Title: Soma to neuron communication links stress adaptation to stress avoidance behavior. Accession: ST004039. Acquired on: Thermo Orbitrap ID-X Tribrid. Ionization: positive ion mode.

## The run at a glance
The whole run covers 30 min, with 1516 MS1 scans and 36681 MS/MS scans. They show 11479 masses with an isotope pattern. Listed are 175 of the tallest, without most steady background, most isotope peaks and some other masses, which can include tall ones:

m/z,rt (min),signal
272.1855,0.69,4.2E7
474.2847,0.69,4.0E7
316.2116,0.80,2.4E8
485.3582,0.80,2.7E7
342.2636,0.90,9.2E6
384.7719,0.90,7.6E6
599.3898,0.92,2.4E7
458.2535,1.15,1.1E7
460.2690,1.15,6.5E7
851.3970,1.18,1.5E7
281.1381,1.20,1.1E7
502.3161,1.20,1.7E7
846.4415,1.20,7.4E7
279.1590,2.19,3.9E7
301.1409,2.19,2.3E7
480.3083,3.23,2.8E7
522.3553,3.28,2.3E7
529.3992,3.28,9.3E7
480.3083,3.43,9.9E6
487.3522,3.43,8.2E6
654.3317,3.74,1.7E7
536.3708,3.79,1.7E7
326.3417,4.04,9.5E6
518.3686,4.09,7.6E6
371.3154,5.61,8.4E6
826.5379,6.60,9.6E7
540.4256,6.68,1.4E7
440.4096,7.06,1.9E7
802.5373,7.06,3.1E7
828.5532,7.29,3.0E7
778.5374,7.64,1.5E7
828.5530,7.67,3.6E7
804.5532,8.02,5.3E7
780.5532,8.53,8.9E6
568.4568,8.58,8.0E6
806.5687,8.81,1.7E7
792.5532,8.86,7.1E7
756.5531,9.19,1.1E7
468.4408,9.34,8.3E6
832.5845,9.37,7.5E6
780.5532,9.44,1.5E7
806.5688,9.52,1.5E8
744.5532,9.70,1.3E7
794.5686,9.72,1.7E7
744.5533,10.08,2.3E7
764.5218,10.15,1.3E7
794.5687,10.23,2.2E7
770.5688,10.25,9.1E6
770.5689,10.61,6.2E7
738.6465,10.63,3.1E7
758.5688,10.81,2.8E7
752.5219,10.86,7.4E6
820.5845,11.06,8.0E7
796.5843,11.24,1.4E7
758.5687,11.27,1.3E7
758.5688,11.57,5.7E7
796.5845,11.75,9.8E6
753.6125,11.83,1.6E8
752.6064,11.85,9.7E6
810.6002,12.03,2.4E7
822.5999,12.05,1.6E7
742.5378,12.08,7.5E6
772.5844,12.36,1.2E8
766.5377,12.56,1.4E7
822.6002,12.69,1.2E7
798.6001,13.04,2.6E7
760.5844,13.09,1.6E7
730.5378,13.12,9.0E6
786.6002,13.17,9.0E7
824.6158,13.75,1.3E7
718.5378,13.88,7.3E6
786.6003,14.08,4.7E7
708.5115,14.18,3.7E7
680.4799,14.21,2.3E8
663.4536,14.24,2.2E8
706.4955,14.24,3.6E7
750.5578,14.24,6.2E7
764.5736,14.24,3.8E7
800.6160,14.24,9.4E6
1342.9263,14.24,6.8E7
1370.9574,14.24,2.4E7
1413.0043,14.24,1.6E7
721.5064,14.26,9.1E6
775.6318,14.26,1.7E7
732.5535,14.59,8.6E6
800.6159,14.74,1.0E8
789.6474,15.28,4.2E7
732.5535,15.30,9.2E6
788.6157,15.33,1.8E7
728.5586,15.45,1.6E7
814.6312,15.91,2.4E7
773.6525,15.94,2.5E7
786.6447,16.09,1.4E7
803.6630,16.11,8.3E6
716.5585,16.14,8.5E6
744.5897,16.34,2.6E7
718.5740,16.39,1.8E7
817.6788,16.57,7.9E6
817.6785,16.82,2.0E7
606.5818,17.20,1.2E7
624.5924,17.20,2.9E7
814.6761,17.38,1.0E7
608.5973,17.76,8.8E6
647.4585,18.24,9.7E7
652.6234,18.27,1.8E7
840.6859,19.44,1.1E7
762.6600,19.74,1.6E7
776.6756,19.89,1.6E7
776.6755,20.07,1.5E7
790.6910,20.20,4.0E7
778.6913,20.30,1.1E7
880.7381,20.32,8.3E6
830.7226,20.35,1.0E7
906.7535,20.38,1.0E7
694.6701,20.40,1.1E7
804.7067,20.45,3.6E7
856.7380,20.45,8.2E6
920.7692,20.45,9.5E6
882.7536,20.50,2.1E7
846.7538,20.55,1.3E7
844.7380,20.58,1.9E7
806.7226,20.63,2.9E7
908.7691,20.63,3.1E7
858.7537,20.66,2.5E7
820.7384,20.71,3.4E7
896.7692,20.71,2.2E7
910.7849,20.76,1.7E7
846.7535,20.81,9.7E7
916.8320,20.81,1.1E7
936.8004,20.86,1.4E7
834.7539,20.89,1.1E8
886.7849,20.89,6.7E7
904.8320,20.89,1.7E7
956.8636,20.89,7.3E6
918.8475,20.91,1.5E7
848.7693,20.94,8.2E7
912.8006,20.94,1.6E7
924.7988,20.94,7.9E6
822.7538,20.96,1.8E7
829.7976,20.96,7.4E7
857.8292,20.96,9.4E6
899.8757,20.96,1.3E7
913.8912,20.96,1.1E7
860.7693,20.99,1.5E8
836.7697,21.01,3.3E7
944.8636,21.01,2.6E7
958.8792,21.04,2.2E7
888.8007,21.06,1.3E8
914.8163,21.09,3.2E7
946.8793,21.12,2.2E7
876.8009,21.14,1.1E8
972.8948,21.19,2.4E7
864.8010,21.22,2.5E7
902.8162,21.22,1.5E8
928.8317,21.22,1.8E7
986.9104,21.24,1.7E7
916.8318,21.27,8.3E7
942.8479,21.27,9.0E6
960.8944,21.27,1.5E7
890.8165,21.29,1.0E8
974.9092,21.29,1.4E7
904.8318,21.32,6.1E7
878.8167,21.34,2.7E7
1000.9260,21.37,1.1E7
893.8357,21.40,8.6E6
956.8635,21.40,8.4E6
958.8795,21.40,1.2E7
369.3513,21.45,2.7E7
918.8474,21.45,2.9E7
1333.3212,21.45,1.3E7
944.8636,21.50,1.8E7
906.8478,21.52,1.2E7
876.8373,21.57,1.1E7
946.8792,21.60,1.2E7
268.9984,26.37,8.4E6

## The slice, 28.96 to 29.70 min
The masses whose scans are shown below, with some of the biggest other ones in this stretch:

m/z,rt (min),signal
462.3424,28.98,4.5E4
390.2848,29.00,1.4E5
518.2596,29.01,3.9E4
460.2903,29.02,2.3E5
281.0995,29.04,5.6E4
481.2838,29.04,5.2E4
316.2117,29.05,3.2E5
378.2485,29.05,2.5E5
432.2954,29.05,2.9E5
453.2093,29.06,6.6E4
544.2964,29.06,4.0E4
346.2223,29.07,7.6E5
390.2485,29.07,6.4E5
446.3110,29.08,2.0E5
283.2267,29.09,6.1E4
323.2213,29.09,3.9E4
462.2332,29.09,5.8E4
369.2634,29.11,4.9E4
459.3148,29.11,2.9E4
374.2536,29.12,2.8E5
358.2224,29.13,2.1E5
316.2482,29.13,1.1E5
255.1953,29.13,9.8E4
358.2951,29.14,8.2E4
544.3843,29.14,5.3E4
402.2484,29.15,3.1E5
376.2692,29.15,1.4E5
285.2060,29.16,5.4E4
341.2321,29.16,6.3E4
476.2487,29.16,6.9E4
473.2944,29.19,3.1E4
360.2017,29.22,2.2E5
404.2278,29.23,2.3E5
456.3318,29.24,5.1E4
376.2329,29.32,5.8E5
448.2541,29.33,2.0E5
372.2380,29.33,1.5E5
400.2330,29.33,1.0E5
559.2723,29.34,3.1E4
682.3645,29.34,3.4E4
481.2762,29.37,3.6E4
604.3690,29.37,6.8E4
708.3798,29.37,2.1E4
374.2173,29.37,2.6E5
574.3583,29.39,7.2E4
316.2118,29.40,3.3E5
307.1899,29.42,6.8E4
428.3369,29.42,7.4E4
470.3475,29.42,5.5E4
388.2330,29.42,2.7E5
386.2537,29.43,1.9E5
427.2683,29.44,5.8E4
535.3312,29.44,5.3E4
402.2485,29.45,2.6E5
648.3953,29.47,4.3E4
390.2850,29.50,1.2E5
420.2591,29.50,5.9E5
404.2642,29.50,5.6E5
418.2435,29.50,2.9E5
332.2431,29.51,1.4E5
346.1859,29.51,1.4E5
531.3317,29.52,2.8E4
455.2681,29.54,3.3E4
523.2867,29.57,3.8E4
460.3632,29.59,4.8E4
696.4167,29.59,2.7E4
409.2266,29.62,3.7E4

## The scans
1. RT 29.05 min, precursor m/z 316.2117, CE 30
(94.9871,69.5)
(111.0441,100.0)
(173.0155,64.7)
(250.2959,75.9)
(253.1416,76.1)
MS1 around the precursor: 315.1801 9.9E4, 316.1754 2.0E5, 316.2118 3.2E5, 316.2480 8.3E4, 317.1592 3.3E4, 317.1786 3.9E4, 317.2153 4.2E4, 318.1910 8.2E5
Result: Ion formula probably C16H30NO5+. Some main peaks are unassigned, so the spectrum may be mixed. The spectrum may be mixed.

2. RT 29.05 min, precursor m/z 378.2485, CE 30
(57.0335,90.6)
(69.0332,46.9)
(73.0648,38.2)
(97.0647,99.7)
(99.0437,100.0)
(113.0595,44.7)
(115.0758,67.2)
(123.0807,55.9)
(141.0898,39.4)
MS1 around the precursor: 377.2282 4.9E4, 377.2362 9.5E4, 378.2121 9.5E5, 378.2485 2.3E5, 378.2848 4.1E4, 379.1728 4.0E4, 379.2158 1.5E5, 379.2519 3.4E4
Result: Ion formula probably C18H36NO7+. The spectrum may be mixed.
Fragment ions:
141.0898: C8H13O2+
123.0807: C8H11O+
115.0758: C6H11O2+
113.0595: C6H9O2+
99.0437: C5H7O2+
97.0647: C6H9O+
73.0648: C4H9O+
69.0332: C4H5O+
57.0335: C3H5O+

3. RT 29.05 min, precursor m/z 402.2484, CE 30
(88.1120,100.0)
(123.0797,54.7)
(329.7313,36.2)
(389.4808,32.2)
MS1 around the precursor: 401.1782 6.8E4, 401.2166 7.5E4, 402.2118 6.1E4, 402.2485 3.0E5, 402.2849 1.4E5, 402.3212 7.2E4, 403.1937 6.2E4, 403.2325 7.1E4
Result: Ion formula probably C20H36NO7+. A better scan would help confirm this. The spectrum may be mixed.
Fragment ions:
123.0797: C8H11O+
88.1120: C5H14N+

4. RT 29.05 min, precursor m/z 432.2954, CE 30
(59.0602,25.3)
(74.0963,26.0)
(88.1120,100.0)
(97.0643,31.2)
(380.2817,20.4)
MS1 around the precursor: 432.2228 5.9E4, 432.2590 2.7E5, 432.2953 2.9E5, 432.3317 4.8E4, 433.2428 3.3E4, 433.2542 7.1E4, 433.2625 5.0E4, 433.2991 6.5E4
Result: By mass alone: 97.0643 C6H9O+, 88.1120 C5H14N+, 74.0963 C4H12N+, 59.0602 C2H7N2+. The spectrum may be mixed.

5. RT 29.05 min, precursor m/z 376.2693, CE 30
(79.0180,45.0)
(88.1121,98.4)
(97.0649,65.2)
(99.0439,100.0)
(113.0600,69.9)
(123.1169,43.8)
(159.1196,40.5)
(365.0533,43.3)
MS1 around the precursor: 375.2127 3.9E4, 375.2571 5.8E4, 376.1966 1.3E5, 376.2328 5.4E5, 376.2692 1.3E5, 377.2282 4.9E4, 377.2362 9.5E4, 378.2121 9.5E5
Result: Ion formula probably C19H38NO6+. The spectrum may be mixed.
Fragment ions:
123.1169: C9H15+
113.0600: C6H9O2+
99.0439: C5H7O2+
97.0649: C6H9O+
88.1121: C5H14N+
79.0180: C5H3O+

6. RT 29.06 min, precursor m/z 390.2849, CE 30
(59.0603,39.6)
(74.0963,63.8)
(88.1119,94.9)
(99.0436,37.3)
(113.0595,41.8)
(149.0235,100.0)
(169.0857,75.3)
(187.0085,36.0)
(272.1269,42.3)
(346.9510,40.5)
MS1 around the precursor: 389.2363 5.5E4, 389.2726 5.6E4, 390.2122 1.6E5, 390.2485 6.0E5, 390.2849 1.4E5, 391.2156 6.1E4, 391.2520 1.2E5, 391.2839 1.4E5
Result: Ion formula probably C20H40NO6+. A better scan would help confirm this. The spectrum may be mixed.
Fragment ions:
169.0857: C9H13O3+
149.0235: C8H5O3+
113.0595: C6H9O2+
99.0436: C5H7O2+
88.1119: C5H14N+
74.0963: C4H12N+

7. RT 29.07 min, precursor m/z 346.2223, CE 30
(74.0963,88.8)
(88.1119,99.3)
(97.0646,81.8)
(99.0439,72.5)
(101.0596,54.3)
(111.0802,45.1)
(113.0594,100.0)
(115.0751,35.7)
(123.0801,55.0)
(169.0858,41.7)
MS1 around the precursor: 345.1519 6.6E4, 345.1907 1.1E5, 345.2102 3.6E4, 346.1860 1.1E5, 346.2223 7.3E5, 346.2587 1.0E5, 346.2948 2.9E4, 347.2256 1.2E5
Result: Ion formula probably C17H32NO6+. A better scan would help confirm this.
Fragment ions:
169.0858: C9H13O3+
123.0801: C8H11O+
115.0751: C6H11O2+
113.0594: C6H9O2+
111.0802: C7H11O+
101.0596: C5H9O2+
99.0439: C5H7O2+
97.0646: C6H9O+
88.1119: C5H14N+
74.0963: C4H12N+

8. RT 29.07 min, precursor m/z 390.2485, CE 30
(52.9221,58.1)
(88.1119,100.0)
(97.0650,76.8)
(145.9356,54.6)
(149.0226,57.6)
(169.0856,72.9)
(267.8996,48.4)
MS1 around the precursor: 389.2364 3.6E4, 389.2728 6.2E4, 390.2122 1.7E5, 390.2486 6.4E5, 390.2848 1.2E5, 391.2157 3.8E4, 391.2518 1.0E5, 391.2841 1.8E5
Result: Ion formula probably C19H36NO7+. A better scan would help confirm this.
Fragment ions:
169.0856: C9H13O3+
149.0226: C8H5O3+
97.0650: C6H9O+
88.1119: C5H14N+

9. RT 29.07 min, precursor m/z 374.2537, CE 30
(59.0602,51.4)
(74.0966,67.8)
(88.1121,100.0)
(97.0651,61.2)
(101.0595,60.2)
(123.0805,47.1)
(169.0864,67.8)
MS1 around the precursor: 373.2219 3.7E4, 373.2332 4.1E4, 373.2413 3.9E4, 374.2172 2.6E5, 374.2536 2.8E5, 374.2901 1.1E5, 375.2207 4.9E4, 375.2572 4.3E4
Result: Ion formula probably C19H36NO6+. A better scan would help confirm this. The spectrum may be mixed.
Fragment ions:
169.0864: C9H13O3+
123.0805: C8H11O+
101.0595: C5H9O2+
97.0651: C6H9O+
88.1121: C5H14N+
74.0966: C4H12N+

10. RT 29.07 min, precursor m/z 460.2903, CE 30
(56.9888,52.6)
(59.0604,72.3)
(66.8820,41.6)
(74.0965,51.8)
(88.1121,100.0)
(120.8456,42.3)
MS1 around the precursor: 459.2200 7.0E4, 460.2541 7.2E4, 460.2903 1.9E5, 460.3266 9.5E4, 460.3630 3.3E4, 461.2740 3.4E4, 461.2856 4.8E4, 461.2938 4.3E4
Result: Ion formula probably C23H42NO8+. A better scan would help confirm this. Some main peaks are unassigned, so the spectrum may be mixed. The spectrum may be mixed.

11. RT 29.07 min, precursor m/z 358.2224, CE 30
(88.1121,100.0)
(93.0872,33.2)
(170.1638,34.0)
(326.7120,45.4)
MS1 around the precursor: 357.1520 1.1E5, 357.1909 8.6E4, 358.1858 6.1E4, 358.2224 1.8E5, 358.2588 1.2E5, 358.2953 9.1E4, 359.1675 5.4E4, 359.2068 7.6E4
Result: Ion formula probably C18H32NO6+. A better scan would help confirm this. Some main peaks are unassigned, so the spectrum may be mixed. The spectrum may be mixed.

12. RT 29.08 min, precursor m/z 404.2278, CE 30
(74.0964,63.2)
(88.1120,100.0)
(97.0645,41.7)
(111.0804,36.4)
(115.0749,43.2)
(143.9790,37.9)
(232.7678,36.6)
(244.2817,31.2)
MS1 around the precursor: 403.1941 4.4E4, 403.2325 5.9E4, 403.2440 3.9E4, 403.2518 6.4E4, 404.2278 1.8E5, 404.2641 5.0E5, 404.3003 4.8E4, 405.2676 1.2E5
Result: Ion formula probably C19H34NO8+. A better scan would help confirm this. The spectrum may be mixed.
Fragment ions:
115.0749: C6H11O2+
111.0804: C7H11O+
97.0645: C6H9O+
88.1120: C5H14N+
74.0964: C4H12N+

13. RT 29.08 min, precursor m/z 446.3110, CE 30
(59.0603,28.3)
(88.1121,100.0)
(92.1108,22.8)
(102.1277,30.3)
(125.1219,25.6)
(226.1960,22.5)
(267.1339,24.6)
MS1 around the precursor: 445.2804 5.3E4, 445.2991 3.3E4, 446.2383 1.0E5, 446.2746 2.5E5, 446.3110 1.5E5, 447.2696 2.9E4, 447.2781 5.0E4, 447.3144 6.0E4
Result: Ion formula probably C23H44NO7+. A better scan would help confirm this. The spectrum may be mixed.
Fragment ions:
102.1277: C6H16N+
88.1121: C5H14N+

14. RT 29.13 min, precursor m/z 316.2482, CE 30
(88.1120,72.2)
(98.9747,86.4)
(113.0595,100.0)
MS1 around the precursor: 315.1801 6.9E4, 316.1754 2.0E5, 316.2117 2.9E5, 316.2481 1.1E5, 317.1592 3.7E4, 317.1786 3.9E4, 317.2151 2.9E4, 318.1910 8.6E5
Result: Ion formula C17H34NO4+; adduct and structure open.
Fragment ions:
113.0595: C6H9O2+
88.1120: C5H14N+

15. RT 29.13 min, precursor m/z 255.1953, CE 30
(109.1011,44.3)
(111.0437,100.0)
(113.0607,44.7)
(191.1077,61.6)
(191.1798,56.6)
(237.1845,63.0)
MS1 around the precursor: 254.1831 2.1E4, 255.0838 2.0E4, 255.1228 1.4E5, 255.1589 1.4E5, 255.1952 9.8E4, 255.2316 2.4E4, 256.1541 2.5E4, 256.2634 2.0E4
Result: Likely formula C15H26O3 ([M+H]+, ion C15H27O3+). The spectrum may be mixed.
Fragment ions:
237.1845: C15H25O2+
191.1798: C14H23+
111.0437: C6H7O2+
109.1011: C8H13+

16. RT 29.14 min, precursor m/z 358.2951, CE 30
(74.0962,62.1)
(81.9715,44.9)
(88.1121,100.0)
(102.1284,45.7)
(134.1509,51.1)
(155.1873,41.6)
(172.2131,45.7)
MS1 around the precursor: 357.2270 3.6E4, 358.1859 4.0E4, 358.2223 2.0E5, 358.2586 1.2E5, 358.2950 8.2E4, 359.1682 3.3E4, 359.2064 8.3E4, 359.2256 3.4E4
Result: Ion formula C20H40NO4+; adduct and structure open.
Fragment ions:
102.1284: C6H16N+
88.1121: C5H14N+
74.0962: C4H12N+

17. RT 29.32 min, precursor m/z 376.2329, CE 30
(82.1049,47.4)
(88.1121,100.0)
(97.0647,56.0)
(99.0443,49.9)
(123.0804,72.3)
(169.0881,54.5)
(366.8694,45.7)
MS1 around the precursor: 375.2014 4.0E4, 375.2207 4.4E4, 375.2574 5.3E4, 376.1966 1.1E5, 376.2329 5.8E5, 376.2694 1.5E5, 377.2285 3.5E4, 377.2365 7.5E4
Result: Ion formula probably C18H34NO7+. A better scan would help confirm this.
Fragment ions:
169.0881: C12H11N+•
123.0804: C8H11O+
99.0443: C5H7O2+
97.0647: C6H9O+
88.1121: C5H14N+

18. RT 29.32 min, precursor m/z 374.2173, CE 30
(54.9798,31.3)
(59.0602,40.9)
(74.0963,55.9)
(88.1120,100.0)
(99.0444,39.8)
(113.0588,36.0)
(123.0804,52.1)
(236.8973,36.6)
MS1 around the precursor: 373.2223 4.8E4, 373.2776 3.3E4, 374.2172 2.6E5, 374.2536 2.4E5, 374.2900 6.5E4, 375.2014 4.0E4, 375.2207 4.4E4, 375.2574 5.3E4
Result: Ion formula probably C18H32NO7+. A better scan would help confirm this. The spectrum may be mixed.
Fragment ions:
123.0804: C8H11O+
113.0588: C6H9O2+
99.0444: C5H7O2+
88.1120: C5H14N+
74.0963: C4H12N+

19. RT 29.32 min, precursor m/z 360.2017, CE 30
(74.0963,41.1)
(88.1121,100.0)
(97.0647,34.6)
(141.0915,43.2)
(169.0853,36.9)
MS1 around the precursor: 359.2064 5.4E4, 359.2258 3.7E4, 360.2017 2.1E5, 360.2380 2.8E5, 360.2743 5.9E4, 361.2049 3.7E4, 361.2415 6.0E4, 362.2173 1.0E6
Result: Ion formula probably C17H30NO7+. A better scan would help confirm this. The spectrum may be mixed.
Fragment ions:
169.0853: C9H13O3+
141.0915: C8H13O2+
97.0647: C6H9O+
88.1121: C5H14N+
74.0963: C4H12N+

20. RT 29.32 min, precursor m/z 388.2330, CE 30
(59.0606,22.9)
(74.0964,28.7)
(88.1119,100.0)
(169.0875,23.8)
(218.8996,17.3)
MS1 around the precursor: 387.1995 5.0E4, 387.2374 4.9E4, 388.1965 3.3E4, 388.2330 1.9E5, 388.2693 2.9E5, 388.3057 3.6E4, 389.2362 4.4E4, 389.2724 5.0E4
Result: Ion formula probably C19H34NO7+. A better scan would help confirm this. The spectrum may be mixed.
Fragment ions:
169.0875: C12H11N+•
88.1119: C5H14N+
74.0964: C4H12N+

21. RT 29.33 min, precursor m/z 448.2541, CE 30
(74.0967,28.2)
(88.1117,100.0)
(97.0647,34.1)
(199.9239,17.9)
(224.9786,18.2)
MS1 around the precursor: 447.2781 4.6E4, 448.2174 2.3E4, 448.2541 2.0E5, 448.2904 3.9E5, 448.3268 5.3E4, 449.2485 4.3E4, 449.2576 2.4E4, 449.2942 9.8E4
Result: By mass alone: 97.0647 C6H9O+, 88.1117 C5H14N+, 74.0967 C4H12N+. The spectrum may be mixed.

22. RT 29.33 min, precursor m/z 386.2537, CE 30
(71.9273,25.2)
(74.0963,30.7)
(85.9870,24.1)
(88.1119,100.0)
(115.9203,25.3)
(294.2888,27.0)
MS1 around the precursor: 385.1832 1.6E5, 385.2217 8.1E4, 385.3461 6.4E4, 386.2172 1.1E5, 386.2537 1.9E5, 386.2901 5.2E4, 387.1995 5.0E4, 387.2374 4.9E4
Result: Ion formula probably C20H36NO6+. A better scan would help confirm this. The spectrum may be mixed.
Fragment ions:
88.1119: C5H14N+
85.9870: C2NO3+
74.0963: C4H12N+

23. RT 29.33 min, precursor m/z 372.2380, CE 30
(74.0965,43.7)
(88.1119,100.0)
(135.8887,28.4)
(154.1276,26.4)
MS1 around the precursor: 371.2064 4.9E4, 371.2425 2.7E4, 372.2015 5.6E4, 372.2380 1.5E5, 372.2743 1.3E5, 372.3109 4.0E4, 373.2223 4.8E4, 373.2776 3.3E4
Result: Ion formula probably C19H34NO6+. A better scan would help confirm this. The spectrum may be mixed.
Fragment ions:
88.1119: C5H14N+
74.0965: C4H12N+

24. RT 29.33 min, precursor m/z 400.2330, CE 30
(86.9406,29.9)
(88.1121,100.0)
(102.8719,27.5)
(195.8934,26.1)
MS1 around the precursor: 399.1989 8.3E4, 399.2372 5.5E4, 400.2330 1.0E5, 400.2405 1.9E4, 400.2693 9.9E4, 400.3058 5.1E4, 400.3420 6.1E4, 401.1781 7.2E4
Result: Ion formula probably C20H34NO7+. A better scan would help confirm this. The spectrum may be mixed.
Fragment ions:
88.1121: C5H14N+
Structure candidates for C20H33NO7 [M+H]+, most likely first:
candoxatrilat, COCCOCC(CC1(C(=O)NC2CCC(C(=O)O)CC2)CCCC1)C(=O)O (21%)
none of these (79%)

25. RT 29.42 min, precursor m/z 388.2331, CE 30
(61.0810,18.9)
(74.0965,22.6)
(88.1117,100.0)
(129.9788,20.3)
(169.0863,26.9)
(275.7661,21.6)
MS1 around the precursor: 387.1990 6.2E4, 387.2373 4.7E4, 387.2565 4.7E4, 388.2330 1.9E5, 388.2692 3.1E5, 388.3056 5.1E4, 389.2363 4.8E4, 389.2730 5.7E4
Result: Ion formula probably C19H34NO7+. A better scan would help confirm this. The spectrum may be mixed.
Fragment ions:
169.0863: C9H13O3+
88.1117: C5H14N+
74.0965: C4H12N+

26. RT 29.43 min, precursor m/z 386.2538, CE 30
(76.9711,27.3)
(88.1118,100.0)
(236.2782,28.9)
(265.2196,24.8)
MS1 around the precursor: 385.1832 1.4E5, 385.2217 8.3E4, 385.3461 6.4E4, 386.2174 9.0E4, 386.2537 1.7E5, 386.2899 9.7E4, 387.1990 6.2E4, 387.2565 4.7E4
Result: Ion formula probably C20H36NO6+. A better scan would help confirm this. The spectrum may be mixed.
Fragment ions:
88.1118: C5H14N+

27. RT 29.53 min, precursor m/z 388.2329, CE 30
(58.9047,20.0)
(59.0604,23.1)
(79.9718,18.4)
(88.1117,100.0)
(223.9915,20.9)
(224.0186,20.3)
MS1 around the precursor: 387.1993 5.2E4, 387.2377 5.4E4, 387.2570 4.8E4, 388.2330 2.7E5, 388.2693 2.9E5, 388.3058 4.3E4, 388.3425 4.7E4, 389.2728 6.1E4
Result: Ion formula probably C19H34NO7+. A better scan would help confirm this. Some main peaks are unassigned, so the spectrum may be mixed. The spectrum may be mixed.

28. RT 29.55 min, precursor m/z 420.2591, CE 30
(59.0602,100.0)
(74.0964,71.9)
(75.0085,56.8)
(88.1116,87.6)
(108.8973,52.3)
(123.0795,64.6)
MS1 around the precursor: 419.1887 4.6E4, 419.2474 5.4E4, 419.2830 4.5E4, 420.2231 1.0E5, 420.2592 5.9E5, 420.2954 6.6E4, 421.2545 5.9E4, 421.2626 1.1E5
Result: Ion formula probably C20H38NO8+. A better scan would help confirm this.
Fragment ions:
123.0795: C8H11O+
88.1116: C5H14N+
74.0964: C4H12N+

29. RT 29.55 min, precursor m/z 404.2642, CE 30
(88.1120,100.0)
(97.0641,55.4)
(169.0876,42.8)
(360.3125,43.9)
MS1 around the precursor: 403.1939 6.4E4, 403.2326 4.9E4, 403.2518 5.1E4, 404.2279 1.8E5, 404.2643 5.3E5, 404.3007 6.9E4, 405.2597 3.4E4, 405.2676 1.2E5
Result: Ion formula probably C20H38NO7+. A better scan would help confirm this.
Fragment ions:
169.0876: C12H11N+•
97.0641: C6H9O+
88.1120: C5H14N+

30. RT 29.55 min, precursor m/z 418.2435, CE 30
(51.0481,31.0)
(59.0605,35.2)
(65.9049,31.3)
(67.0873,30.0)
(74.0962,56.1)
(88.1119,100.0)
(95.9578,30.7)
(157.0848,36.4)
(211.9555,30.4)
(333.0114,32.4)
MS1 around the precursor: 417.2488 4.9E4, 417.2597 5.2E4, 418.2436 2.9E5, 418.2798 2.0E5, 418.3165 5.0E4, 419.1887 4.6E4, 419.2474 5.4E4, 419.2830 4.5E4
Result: Ion formula probably C20H36NO8+. A better scan would help confirm this. Some main peaks are unassigned, so the spectrum may be mixed.

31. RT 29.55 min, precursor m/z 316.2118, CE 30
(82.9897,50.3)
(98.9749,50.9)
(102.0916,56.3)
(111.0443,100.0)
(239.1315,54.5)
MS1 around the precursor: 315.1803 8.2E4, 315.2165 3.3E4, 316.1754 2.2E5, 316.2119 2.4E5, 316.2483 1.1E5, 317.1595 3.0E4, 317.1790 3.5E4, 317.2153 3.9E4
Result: Ion formula probably C16H30NO5+. The spectrum may be mixed.
Fragment ions:
111.0443: C6H7O2+
102.0916: C5H12NO+

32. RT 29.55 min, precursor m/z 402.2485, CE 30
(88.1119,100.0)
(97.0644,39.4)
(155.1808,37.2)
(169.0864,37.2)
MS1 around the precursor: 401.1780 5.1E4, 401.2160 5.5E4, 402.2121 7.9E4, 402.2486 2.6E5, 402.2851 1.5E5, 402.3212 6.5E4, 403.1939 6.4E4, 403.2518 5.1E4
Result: Ion formula probably C20H36NO7+. The spectrum may be mixed.
Fragment ions:
169.0864: C9H13O3+
97.0644: C6H9O+
88.1119: C5H14N+

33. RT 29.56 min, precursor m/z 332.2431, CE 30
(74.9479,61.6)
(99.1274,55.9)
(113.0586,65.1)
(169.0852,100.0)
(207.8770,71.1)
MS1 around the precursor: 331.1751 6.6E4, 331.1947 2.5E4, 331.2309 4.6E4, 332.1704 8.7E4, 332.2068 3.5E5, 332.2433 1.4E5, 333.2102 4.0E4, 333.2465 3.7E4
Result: Ion formula probably C17H34NO5+. A better scan would help confirm this. Some main peaks are unassigned, so the spectrum may be mixed. The spectrum may be mixed.

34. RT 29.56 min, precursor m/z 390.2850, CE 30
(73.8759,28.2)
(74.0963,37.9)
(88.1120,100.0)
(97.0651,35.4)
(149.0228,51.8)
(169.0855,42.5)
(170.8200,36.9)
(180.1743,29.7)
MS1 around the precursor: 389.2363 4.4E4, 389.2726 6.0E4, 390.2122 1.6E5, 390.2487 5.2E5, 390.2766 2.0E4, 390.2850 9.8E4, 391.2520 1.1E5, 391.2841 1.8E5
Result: Ion formula probably C20H40NO6+. The spectrum may be mixed.
Fragment ions:
180.1743: C12H22N+
169.0855: C9H13O3+
149.0228: C8H5O3+
97.0651: C6H9O+
88.1120: C5H14N+
74.0963: C4H12N+

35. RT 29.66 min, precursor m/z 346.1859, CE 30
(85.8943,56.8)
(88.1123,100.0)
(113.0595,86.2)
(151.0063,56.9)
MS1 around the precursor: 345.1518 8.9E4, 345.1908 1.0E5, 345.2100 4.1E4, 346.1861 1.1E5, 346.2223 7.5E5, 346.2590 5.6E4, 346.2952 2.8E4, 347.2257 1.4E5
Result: Ion formula C16H28NO7+; adduct and structure open. A better scan would help confirm this. The spectrum may be mixed.
Fragment ions:
113.0595: C6H9O2+
88.1123: C5H14N+

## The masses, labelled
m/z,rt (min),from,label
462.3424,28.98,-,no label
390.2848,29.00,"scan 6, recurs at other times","tentatively C20H40NO6+ (the spectrum may be mixed) (perhaps background, or a peak's tail)"
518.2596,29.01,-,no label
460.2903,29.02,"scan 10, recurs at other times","tentatively C23H42NO8+ (the spectrum may be mixed) (perhaps background, or a peak's tail)"
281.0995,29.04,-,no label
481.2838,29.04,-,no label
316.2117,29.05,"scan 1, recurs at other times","tentatively C16H30NO5+ (the spectrum may be mixed) (perhaps background, or a peak's tail)"
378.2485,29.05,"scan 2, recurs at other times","tentatively C18H36NO7+ (the spectrum may be mixed) (perhaps background, or a peak's tail)"
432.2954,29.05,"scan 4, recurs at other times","no label (perhaps background, or a peak's tail)"
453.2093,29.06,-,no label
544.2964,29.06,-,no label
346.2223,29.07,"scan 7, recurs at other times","tentatively C17H32NO6+ (perhaps background, or a peak's tail)"
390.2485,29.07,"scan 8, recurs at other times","tentatively C19H36NO7+ (perhaps background, or a peak's tail)"
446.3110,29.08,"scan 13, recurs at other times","tentatively C23H44NO7+ (the spectrum may be mixed) (perhaps background, or a peak's tail)"
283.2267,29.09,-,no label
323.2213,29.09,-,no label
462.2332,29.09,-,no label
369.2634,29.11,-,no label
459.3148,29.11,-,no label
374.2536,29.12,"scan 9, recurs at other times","tentatively C19H36NO6+ (the spectrum may be mixed) (perhaps background, or a peak's tail)"
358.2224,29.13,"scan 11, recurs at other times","tentatively C18H32NO6+ (the spectrum may be mixed) (perhaps background, or a peak's tail)"
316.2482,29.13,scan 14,C17H34NO4+
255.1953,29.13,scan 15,probably C15H26O3 [M+H]+ (the spectrum may be mixed)
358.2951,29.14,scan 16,C20H40NO4+
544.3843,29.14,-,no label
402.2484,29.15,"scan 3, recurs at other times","tentatively C20H36NO7+ (the spectrum may be mixed) (perhaps background, or a peak's tail)"
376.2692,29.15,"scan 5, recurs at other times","tentatively C19H38NO6+ (the spectrum may be mixed) (perhaps background, or a peak's tail)"
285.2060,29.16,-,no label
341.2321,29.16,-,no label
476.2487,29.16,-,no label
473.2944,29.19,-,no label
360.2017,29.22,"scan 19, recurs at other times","tentatively C17H30NO7+ (the spectrum may be mixed) (perhaps background, or a peak's tail)"
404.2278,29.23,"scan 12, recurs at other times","tentatively C19H34NO8+ (the spectrum may be mixed) (perhaps background, or a peak's tail)"
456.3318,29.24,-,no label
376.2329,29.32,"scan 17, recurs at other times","tentatively C18H34NO7+ (perhaps background, or a peak's tail)"
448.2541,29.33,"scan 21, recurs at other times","no label (perhaps background, or a peak's tail)"
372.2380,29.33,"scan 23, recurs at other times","tentatively C19H34NO6+ (the spectrum may be mixed) (perhaps background, or a peak's tail)"
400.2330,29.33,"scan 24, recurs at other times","tentatively C20H34NO7+ (the spectrum may be mixed) (perhaps background, or a peak's tail)"
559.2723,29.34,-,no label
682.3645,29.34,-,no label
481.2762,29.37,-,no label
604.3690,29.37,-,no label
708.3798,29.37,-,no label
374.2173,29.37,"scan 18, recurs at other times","tentatively C18H32NO7+ (the spectrum may be mixed) (perhaps background, or a peak's tail)"
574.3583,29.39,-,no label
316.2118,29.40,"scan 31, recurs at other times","tentatively C16H30NO5+ (the spectrum may be mixed) (perhaps background, or a peak's tail)"
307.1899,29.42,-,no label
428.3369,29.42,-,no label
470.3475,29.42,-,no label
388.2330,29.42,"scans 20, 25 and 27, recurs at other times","tentatively C19H34NO7+ (the spectrum may be mixed) (perhaps background, or a peak's tail)"
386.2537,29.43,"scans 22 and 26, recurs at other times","tentatively C20H36NO6+ (the spectrum may be mixed) (perhaps background, or a peak's tail)"
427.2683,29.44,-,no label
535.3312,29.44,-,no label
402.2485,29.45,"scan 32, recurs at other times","tentatively C20H36NO7+ (the spectrum may be mixed) (perhaps background, or a peak's tail)"
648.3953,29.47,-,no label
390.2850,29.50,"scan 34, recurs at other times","tentatively C20H40NO6+ (the spectrum may be mixed) (perhaps background, or a peak's tail)"
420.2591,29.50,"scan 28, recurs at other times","tentatively C20H38NO8+ (perhaps background, or a peak's tail)"
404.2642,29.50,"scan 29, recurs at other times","tentatively C20H38NO7+ (perhaps background, or a peak's tail)"
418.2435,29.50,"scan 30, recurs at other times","tentatively C20H36NO8+ (the spectrum may be mixed) (perhaps background, or a peak's tail)"
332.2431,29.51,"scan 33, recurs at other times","tentatively C17H34NO5+ (the spectrum may be mixed) (perhaps background, or a peak's tail)"
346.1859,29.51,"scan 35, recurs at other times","probably C16H28NO7+ (the spectrum may be mixed) (perhaps background, or a peak's tail)"
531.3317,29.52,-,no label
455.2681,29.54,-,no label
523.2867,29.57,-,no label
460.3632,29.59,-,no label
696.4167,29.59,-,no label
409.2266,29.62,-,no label